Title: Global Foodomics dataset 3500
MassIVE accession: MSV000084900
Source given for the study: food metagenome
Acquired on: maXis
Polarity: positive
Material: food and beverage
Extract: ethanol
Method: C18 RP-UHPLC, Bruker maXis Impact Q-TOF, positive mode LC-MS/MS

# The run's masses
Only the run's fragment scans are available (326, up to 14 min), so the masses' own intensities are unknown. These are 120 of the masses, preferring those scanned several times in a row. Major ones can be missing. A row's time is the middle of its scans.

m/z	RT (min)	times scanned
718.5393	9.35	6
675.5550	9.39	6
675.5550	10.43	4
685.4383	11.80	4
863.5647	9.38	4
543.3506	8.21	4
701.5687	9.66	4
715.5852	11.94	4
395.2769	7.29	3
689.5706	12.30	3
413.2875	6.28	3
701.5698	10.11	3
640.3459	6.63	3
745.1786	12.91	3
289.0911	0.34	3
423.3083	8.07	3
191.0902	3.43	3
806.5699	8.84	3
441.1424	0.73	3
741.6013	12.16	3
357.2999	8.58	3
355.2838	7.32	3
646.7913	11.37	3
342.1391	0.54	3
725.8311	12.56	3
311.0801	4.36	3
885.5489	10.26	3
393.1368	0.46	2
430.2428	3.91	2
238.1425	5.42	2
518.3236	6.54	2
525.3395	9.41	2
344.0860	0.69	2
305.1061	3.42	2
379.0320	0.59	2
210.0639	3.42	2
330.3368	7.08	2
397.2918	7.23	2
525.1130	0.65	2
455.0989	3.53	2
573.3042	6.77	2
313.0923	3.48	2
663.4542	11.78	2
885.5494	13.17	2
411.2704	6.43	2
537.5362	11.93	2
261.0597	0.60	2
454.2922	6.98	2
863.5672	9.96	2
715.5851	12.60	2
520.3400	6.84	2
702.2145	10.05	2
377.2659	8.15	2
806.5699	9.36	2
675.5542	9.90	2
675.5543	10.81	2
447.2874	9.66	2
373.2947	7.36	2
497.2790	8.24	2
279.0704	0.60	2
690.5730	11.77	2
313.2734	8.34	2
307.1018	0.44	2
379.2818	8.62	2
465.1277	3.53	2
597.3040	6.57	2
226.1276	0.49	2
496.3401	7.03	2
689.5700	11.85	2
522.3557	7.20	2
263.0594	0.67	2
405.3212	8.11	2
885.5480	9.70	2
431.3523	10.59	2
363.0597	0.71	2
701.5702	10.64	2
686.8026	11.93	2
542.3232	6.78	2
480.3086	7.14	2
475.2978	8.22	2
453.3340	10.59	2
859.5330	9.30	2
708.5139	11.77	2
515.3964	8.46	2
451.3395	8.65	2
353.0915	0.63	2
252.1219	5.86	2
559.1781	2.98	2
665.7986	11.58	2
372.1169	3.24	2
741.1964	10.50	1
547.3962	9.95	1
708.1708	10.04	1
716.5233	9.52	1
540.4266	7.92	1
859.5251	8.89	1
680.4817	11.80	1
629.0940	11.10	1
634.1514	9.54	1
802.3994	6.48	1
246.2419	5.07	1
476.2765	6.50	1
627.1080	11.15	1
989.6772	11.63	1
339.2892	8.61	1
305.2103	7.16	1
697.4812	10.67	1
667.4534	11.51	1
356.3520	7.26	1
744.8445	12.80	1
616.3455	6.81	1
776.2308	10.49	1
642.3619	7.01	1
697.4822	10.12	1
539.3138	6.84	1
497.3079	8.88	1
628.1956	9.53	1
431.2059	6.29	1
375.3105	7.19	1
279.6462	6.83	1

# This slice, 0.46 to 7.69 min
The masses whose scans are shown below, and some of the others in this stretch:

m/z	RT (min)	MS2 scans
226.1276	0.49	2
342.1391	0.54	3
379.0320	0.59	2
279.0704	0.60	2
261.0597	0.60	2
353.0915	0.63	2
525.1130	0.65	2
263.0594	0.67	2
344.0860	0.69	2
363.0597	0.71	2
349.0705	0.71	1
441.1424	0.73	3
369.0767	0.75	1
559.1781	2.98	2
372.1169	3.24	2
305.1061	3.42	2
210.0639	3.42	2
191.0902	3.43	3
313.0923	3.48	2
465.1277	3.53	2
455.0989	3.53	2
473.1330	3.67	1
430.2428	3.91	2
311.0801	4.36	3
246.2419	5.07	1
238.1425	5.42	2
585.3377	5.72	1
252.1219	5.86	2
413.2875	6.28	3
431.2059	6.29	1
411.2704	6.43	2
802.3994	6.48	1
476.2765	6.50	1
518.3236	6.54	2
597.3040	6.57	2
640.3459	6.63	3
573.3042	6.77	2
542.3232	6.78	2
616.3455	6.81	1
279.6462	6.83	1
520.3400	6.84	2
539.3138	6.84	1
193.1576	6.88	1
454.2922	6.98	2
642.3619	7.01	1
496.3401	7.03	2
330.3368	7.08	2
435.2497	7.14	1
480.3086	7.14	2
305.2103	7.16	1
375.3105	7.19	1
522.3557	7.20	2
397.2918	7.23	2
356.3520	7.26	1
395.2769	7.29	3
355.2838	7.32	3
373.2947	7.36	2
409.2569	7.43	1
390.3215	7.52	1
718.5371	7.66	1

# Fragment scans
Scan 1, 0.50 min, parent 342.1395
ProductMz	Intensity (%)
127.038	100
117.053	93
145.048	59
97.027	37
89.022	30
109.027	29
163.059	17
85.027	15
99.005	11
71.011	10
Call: Ion formula probably C12H24NO10+. Estimated probability 0.79.
Annotated peaks:
  85.027: C4H5O2+
  89.022: C3H5O3+
  97.027: C5H5O2+
  109.027: C6H5O2+
  117.053: C5H9O3+
  127.038: C6H7O3+
  145.048: C6H9O4+
  163.059: C6H11O5+

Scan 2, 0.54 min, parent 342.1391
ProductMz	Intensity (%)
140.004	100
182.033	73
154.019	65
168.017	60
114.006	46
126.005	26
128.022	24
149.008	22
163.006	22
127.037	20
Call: Ion formula probably C12H24NO10+. A better scan would help confirm this. Some main peaks are unassigned, so the spectrum may be mixed.

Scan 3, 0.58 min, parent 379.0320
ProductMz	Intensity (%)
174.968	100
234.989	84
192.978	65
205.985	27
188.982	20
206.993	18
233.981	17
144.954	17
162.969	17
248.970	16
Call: Reads as inorganic or metal-containing ion. Estimated probability 0.80.

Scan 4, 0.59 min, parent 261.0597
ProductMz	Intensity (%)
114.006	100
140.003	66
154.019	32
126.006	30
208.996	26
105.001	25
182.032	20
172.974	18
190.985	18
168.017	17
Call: Ion formula probably C10H13O8+. Another ion of the same compound would help confirm this. Some main peaks are unassigned, so the spectrum may be mixed.

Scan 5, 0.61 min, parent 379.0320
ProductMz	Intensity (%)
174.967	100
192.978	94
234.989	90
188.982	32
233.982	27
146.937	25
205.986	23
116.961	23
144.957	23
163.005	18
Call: Reads as inorganic or metal-containing ion. Estimated probability 0.80.

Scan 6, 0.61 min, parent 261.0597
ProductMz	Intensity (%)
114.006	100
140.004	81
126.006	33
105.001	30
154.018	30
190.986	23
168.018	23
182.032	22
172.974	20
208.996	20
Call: Ion formula probably C10H13O8+. Another ion of the same compound would help confirm this. Some main peaks are unassigned, so the spectrum may be mixed.

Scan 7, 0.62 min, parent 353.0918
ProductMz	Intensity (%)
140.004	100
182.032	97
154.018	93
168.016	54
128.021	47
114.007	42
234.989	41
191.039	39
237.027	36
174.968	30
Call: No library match. No formula scored well.

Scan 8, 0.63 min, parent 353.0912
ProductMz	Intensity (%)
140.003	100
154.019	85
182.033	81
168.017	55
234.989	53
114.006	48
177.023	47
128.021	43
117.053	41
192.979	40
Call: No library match. No formula scored well. By mass alone: 117.053 C5H9O3+.

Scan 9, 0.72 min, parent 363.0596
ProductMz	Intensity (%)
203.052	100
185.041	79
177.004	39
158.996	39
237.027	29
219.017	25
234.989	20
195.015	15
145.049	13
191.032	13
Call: Reads as metal adduct ion. A better scan would help confirm this. Estimated probability 0.79.

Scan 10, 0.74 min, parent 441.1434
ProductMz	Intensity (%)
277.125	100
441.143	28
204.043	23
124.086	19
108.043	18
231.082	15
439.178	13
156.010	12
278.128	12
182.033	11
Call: Tentatively Cc1cc(C)nc(NS(=O)(=O)c2ccc(NC3OC(CO)C(O)C(O)C3O)cc2)n1 (C18H24N4O7S, [M+H]+). A better scan would help confirm this. Estimated probability 0.51.
Annotated peaks:
  108.043: C6H6NO+
  124.086: C6H10N3+
  156.010: C6H6NO2S+
  231.082: C14H15OS+
  277.125: C12H21O7+
  441.143: C18H25N4O7S+ (precursor)
Chance of each structure for C18H24N4O7S [M+H]+:
  Cc1cc(C)nc(NS(=O)(=O)c2ccc(NC3OC(CO)C(O)C(O)C3O)cc2)n1, p=51%
  other, p=49%

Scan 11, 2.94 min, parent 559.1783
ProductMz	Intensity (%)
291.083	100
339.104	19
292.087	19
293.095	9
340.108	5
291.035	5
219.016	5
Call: Ion formula probably C26H32NaO12+. Estimated probability 0.73. Class: Organooxygen compounds.
Annotated peaks:
  291.083: C15H15O6+
  293.095: C13H18NaO6+
  339.104: C16H19O8+

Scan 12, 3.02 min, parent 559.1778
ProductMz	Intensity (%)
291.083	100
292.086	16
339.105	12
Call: Ion formula probably C26H32NaO12+. Estimated probability 0.73.
Annotated peaks:
  291.083: C15H15O6+
  339.105: C16H19O8+

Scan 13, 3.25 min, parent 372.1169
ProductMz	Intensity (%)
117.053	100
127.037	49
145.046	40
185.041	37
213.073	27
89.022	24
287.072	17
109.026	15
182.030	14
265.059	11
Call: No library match. Candidate ion formulas, none certain: C16H19N3NaO6+ 0.08. By mass alone: 117.053 C5H9O3+, 89.022 C3H5O3+.

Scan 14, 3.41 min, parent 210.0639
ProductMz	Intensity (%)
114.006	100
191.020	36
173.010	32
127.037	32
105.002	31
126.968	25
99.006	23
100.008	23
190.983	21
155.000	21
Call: Reads as metal adduct ion. Estimated probability 0.50.

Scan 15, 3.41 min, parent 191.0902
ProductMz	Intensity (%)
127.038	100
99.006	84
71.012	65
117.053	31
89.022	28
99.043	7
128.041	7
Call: [M+H]+ of C8H14O5, probably CCOC(=O)CC(O)C(=O)OCC. Estimated probability 0.82. Class: Hydroxy acids and derivatives.
Annotated peaks:
  71.012: C3H3O2+
  89.022: C3H5O3+
  99.006: C4H3O3+
  99.043: C5H7O2+
  117.053: C5H9O3+
  127.038: C6H7O3+
Chance of each structure for C8H14O5 [M+H]+:
  CCOC(=O)CC(O)C(=O)OCC, p=82%
  other, p=18%

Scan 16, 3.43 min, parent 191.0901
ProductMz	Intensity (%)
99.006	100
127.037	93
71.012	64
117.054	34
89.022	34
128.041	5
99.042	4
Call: [M+H]+ of C8H14O5, probably CCOC(=O)CC(O)C(=O)OCC. Estimated probability 0.82. Class: Hydroxy acids and derivatives.
Annotated peaks:
  71.012: C3H3O2+
  89.022: C3H5O3+
  99.006: C4H3O3+
  99.042: C5H7O2+
  117.054: C5H9O3+
  127.037: C6H7O3+
Chance of each structure for C8H14O5 [M+H]+:
  CCOC(=O)CC(O)C(=O)OCC, p=82%
  other, p=18%

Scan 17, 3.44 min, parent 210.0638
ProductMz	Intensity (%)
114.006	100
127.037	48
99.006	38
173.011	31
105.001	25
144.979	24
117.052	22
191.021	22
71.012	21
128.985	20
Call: Reads as metal adduct ion. Estimated probability 0.50.

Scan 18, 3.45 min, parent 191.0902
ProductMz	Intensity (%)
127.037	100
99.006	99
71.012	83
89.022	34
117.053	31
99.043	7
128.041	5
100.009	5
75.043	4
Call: [M+H]+ of C8H14O5, probably CCOC(=O)CC(O)C(=O)OCC. Estimated probability 0.82. Class: Hydroxy acids and derivatives.
Annotated peaks:
  71.012: C3H3O2+
  75.043: C3H7O2+
  89.022: C3H5O3+
  99.006: C4H3O3+
  99.043: C5H7O2+
  117.053: C5H9O3+
  127.037: C6H7O3+
Chance of each structure for C8H14O5 [M+H]+:
  CCOC(=O)CC(O)C(=O)OCC, p=82%
  other, p=18%

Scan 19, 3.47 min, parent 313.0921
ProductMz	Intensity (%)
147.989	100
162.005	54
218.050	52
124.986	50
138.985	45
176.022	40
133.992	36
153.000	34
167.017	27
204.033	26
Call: Ion formula C14H17O8+; adduct and structure open. A better scan would help confirm this. Some main peaks are unassigned, so the spectrum may be mixed.

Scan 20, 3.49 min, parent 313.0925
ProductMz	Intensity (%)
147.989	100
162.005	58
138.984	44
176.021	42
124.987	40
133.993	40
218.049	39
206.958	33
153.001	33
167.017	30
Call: Ion formula probably C14H17O8+. A better scan would help confirm this. Some main peaks are unassigned, so the spectrum may be mixed.

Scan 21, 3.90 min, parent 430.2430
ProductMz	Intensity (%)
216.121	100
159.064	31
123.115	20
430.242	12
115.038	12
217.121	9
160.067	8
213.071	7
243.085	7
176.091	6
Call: [M+H]+ of C21H35NO8, probably COC(=O)CCC(=O)OCCN1C(C)(C)CC(OC(=O)CCC(=O)OC)CC1(C)C. Estimated probability 0.77. Class: Carboxylic acids and derivatives.
Annotated peaks:
  115.038: C5H7O3+
  123.115: C9H15+
  159.064: C7H11O4+
  176.091: C7H14NO4+
  216.121: C10H18NO4+
  217.121: C14H17O2+
  243.085: C11H15O6+
  430.242: C21H36NO8+ (precursor)
Chance of each structure for C21H35NO8 [M+H]+:
  COC(=O)CCC(=O)OCCN1C(C)(C)CC(OC(=O)CCC(=O)OC)CC1(C)C, p=77%
  other, p=23%

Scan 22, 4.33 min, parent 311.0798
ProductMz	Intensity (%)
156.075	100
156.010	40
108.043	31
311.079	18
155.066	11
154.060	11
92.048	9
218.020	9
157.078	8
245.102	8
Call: [M+H]+ of C12H14N4O4S, probably Sulfadimethoxine, COc1cc(NS(=O)(=O)c2ccc(N)cc2)nc(OC)n1. Estimated probability 0.79. Class: Benzene and substituted derivatives.
Annotated peaks:
  92.048: C6H6N+
  108.043: C6H6NO+
  154.060: C6H8N3O2+
  156.010: C6H6NO2S+
  156.075: C6H10N3O2+
  218.020: C6H8N3O4S+
  311.079: C12H15N4O4S+ (precursor)
Chance of each structure for C12H14N4O4S [M+H]+:
  Sulfadimethoxine, COc1cc(NS(=O)(=O)c2ccc(N)cc2)nc(OC)n1, p=79%
  sulphamoprine, COc1cc(OC)nc(NS(=O)(=O)c2ccc(N)cc2)n1, p=9%
  Sulfadoxine, COc1ncnc(NS(=O)(=O)c2ccc(N)cc2)c1OC, p=5%
  other, p=7%

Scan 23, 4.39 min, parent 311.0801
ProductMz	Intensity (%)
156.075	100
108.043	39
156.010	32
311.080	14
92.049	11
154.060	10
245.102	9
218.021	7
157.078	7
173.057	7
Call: [M+H]+ of C12H14N4O4S, probably Sulfadimethoxine, COc1cc(NS(=O)(=O)c2ccc(N)cc2)nc(OC)n1. Estimated probability 0.79.
Annotated peaks:
  92.049: C6H6N+
  108.043: C6H6NO+
  154.060: C6H8N3O2+
  156.010: C6H6NO2S+
  156.075: C6H10N3O2+
  218.021: C6H8N3O4S+
  245.102: C12H13N4O2+
  311.080: C12H15N4O4S+ (precursor)
Chance of each structure for C12H14N4O4S [M+H]+:
  Sulfadimethoxine, COc1cc(NS(=O)(=O)c2ccc(N)cc2)nc(OC)n1, p=79%
  sulphamoprine, COc1cc(OC)nc(NS(=O)(=O)c2ccc(N)cc2)n1, p=9%
  Sulfadoxine, COc1ncnc(NS(=O)(=O)c2ccc(N)cc2)c1OC, p=5%
  other, p=7%

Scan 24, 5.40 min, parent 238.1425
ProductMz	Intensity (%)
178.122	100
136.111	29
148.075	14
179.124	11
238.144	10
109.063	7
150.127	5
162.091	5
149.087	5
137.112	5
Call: C13H20NO3+; most likely C13H19NO3 as [M+H]+. No structure assigned. Estimated probability 0.85.
Annotated peaks:
  109.063: C7H9O+
  136.111: C9H14N+
  148.075: C9H10NO+
  150.127: C10H16N+
  178.122: C11H16NO+

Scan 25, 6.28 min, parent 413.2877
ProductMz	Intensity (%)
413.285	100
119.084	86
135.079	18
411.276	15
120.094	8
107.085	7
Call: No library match. Candidate ion formulas, none certain: C23H41O6+ 0.14. By mass alone: 135.079 C9H11O+, 119.084 C9H11+, 107.085 C8H11+.

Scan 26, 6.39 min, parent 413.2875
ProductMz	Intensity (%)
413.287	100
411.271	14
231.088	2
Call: Ion formula probably C23H41O6+. Another ion of the same compound would help confirm this.

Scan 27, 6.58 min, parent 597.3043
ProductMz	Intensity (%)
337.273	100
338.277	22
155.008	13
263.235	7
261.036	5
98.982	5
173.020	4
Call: Ion formula C27H50O12P+; adduct and structure open.

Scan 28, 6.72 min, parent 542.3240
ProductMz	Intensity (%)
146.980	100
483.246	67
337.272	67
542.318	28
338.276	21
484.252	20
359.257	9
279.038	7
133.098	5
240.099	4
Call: C26H50NNaO7P+; most likely C26H50NO7P as [M+Na]+. No structure assigned. Estimated probability 0.99.
Annotated peaks:
  146.980: C2H5NaO4P+
  240.099: C15H14NO2+
  337.272: C21H37O3+
  483.246: C23H41NaO7P+
  542.318: C26H50NNaO7P+ (precursor)

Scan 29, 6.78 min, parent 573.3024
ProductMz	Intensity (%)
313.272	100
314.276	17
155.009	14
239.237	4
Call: Likely the lipid LPI 16:0 (C25H49O12P, [M+H]+). Estimated probability 0.90.
Annotated peaks:
  155.009: C3H8O5P+
  313.272: C19H37O3+

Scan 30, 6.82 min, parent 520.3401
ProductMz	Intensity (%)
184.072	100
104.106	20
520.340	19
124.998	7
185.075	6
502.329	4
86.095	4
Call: Appears at about the same time as scan 28, and together they fit one molecule, C26H50NO7P, as [M+Na]+ there and [M+H]+ here. LPC 18:2, C26H50NO7P, [M+H]+; lysophosphatidylcholine by its class-specific fragments.
Annotated peaks:
  86.095: C5H12N+
  104.106: C5H14NO+
  124.998: C2H6O4P+
  184.072: C5H15NO4P+
  520.340: C26H51NO7P+ (precursor)

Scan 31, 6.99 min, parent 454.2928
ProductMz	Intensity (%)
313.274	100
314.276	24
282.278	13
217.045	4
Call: Ion formula C21H45NO7P+; adduct and structure open. A better scan would help confirm this.

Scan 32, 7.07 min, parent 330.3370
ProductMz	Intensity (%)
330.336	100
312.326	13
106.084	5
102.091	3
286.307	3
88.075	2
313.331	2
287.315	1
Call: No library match. No formula scored well. By mass alone: 106.084 C4H12NO2+, 102.091 C5H12NO+, 88.075 C4H10NO+.

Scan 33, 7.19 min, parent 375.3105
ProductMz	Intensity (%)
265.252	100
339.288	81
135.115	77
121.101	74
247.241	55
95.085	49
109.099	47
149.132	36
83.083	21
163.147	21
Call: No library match. No formula scored well. By mass alone: 163.147 C12H19+, 135.115 C10H15+, 121.101 C9H13+, 109.099 C8H13+, 95.085 C7H11+.

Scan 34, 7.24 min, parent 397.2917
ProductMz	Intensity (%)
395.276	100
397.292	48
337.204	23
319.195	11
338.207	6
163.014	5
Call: Ion formula probably C21H42NaO5+. Another ion of the same compound would help confirm this.

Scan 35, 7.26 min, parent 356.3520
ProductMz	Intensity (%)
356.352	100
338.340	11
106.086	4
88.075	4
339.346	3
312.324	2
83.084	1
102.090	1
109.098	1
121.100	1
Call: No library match. No formula scored well. By mass alone: 121.100 C9H13+, 106.086 C4H12NO2+, 88.075 C4H10NO+, 83.084 C6H11+.

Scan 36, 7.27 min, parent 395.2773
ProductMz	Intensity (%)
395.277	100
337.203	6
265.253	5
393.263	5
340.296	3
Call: Ion formula probably C23H39O5+. A better scan would help confirm this.

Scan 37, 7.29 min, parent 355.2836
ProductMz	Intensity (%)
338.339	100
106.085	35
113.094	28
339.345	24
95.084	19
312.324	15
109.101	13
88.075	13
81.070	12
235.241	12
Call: Ion formula C21H39O4+; adduct and structure open. A better scan would help confirm this. Some main peaks are unassigned, so the spectrum may be mixed.

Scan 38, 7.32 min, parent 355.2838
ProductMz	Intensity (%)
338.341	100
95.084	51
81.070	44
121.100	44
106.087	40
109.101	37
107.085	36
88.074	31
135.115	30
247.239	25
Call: Ion formula C21H39O4+; adduct and structure open. A better scan would help confirm this.

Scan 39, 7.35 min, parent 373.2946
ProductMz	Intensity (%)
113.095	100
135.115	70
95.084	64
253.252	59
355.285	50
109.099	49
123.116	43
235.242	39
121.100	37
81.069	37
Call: C21H41O5+; most likely C21H40O5 as [M+H]+. No structure assigned. Estimated probability 0.97.
Annotated peaks:
  81.069: C6H9+
  95.084: C7H11+
  113.095: C7H13O+
  121.100: C9H13+
  123.116: C9H15+
  135.115: C10H15+

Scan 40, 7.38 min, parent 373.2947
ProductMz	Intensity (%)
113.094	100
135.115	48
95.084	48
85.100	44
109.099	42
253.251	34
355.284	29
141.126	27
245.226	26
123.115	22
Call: C21H41O5+; most likely C21H40O5 as [M+H]+. No structure assigned. Estimated probability 0.97.
Annotated peaks:
  85.100: C6H13+
  95.084: C7H11+
  109.099: C8H13+
  113.094: C7H13O+
  123.115: C9H15+
  135.115: C10H15+
  141.126: C9H17O+
  253.251: C17H33O+

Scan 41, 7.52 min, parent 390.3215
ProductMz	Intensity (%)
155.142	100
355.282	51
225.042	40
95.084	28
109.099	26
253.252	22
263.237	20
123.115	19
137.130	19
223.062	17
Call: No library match. No formula scored well. Neutral losses: H2O + NH3 to 355.282. By mass alone: 155.142 C10H19O+, 123.115 C9H15+, 95.084 C7H11+.

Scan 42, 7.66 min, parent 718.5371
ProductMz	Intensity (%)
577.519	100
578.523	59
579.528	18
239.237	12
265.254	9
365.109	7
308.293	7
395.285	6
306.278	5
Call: Ion formula C39H77NO8P+; adduct and structure open.

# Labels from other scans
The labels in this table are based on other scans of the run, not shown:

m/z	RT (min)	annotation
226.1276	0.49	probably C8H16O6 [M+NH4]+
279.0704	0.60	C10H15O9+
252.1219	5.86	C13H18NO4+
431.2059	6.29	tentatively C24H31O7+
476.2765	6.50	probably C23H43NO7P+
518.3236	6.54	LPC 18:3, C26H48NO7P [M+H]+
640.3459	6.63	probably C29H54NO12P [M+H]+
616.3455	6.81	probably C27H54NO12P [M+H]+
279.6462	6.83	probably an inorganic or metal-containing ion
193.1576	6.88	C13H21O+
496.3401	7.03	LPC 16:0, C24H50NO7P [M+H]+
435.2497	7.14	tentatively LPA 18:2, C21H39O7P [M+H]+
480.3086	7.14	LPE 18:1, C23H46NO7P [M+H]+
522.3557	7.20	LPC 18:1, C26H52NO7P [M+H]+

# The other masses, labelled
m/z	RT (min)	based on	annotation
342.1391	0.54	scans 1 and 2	tentatively C12H24NO10+
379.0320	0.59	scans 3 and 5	probably an inorganic or metal-containing ion
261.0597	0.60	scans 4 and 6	tentatively C10H13O8+ (the spectrum may be mixed)
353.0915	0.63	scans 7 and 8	no label
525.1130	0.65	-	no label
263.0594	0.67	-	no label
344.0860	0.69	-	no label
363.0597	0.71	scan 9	probably a metal adduct ion
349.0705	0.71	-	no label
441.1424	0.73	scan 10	tentatively Cc1cc(C)nc(NS(=O)(=O)c2ccc(NC3OC(CO)C(O)C(O)C3O)cc2)n1, C18H24N4O7S [M+H]+
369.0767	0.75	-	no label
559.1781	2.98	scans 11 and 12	tentatively C26H32NaO12+
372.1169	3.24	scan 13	no label
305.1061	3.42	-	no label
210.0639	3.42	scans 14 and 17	probably a metal adduct ion
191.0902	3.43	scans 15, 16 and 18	likely CCOC(=O)CC(O)C(=O)OCC, C8H14O5 [M+H]+
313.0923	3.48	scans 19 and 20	probably C14H17O8+ (the spectrum may be mixed)
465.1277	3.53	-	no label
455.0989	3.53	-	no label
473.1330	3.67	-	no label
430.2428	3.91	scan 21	likely COC(=O)CCC(=O)OCCN1C(C)(C)CC(OC(=O)CCC(=O)OC)CC1(C)C, C21H35NO8 [M+H]+, usually a lab contaminant
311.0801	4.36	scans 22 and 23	likely Sulfadimethoxine, C12H14N4O4S [M+H]+, often an added standard
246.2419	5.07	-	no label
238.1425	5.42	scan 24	probably C13H19NO3 [M+H]+
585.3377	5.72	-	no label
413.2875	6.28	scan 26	tentatively C23H41O6+
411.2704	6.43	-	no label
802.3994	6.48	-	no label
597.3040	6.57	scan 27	probably C27H50O12P+
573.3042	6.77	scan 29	likely LPI 16:0, C25H49O12P [M+H]+
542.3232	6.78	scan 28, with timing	probably [M+Na]+ of the molecule that gives 520.3400 (LPC 18:2)
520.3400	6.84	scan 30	LPC 18:2, C26H50NO7P [M+H]+
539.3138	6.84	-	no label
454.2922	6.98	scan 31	probably C21H45NO7P+
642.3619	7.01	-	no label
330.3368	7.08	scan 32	no label
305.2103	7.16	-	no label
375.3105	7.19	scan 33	no label
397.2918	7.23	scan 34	tentatively C21H42NaO5+
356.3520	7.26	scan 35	no label
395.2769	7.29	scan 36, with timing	tentatively C23H39O5+, though it may just be [M+Na]+ of the molecule that gives 373.2947 (C21H40O5)
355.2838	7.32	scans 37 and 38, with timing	probably [M+H-H2O]+ of the molecule that gives 373.2947 (C21H40O5)
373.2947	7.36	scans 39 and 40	probably C21H40O5 [M+H]+
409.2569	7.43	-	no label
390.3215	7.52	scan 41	no label
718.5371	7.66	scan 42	probably C39H77NO8P+

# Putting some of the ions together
- At 6.84 min, 2 masses probably come from one molecule, LPC 18:2 (C26H50NO7P): 520.3400 [M+H]+ and 542.3232 [M+Na]+.
- At 7.36 min, 2 masses probably come from one molecule, C21H40O5: 373.2947 [M+H]+ and 355.2838 [M+H-H2O]+.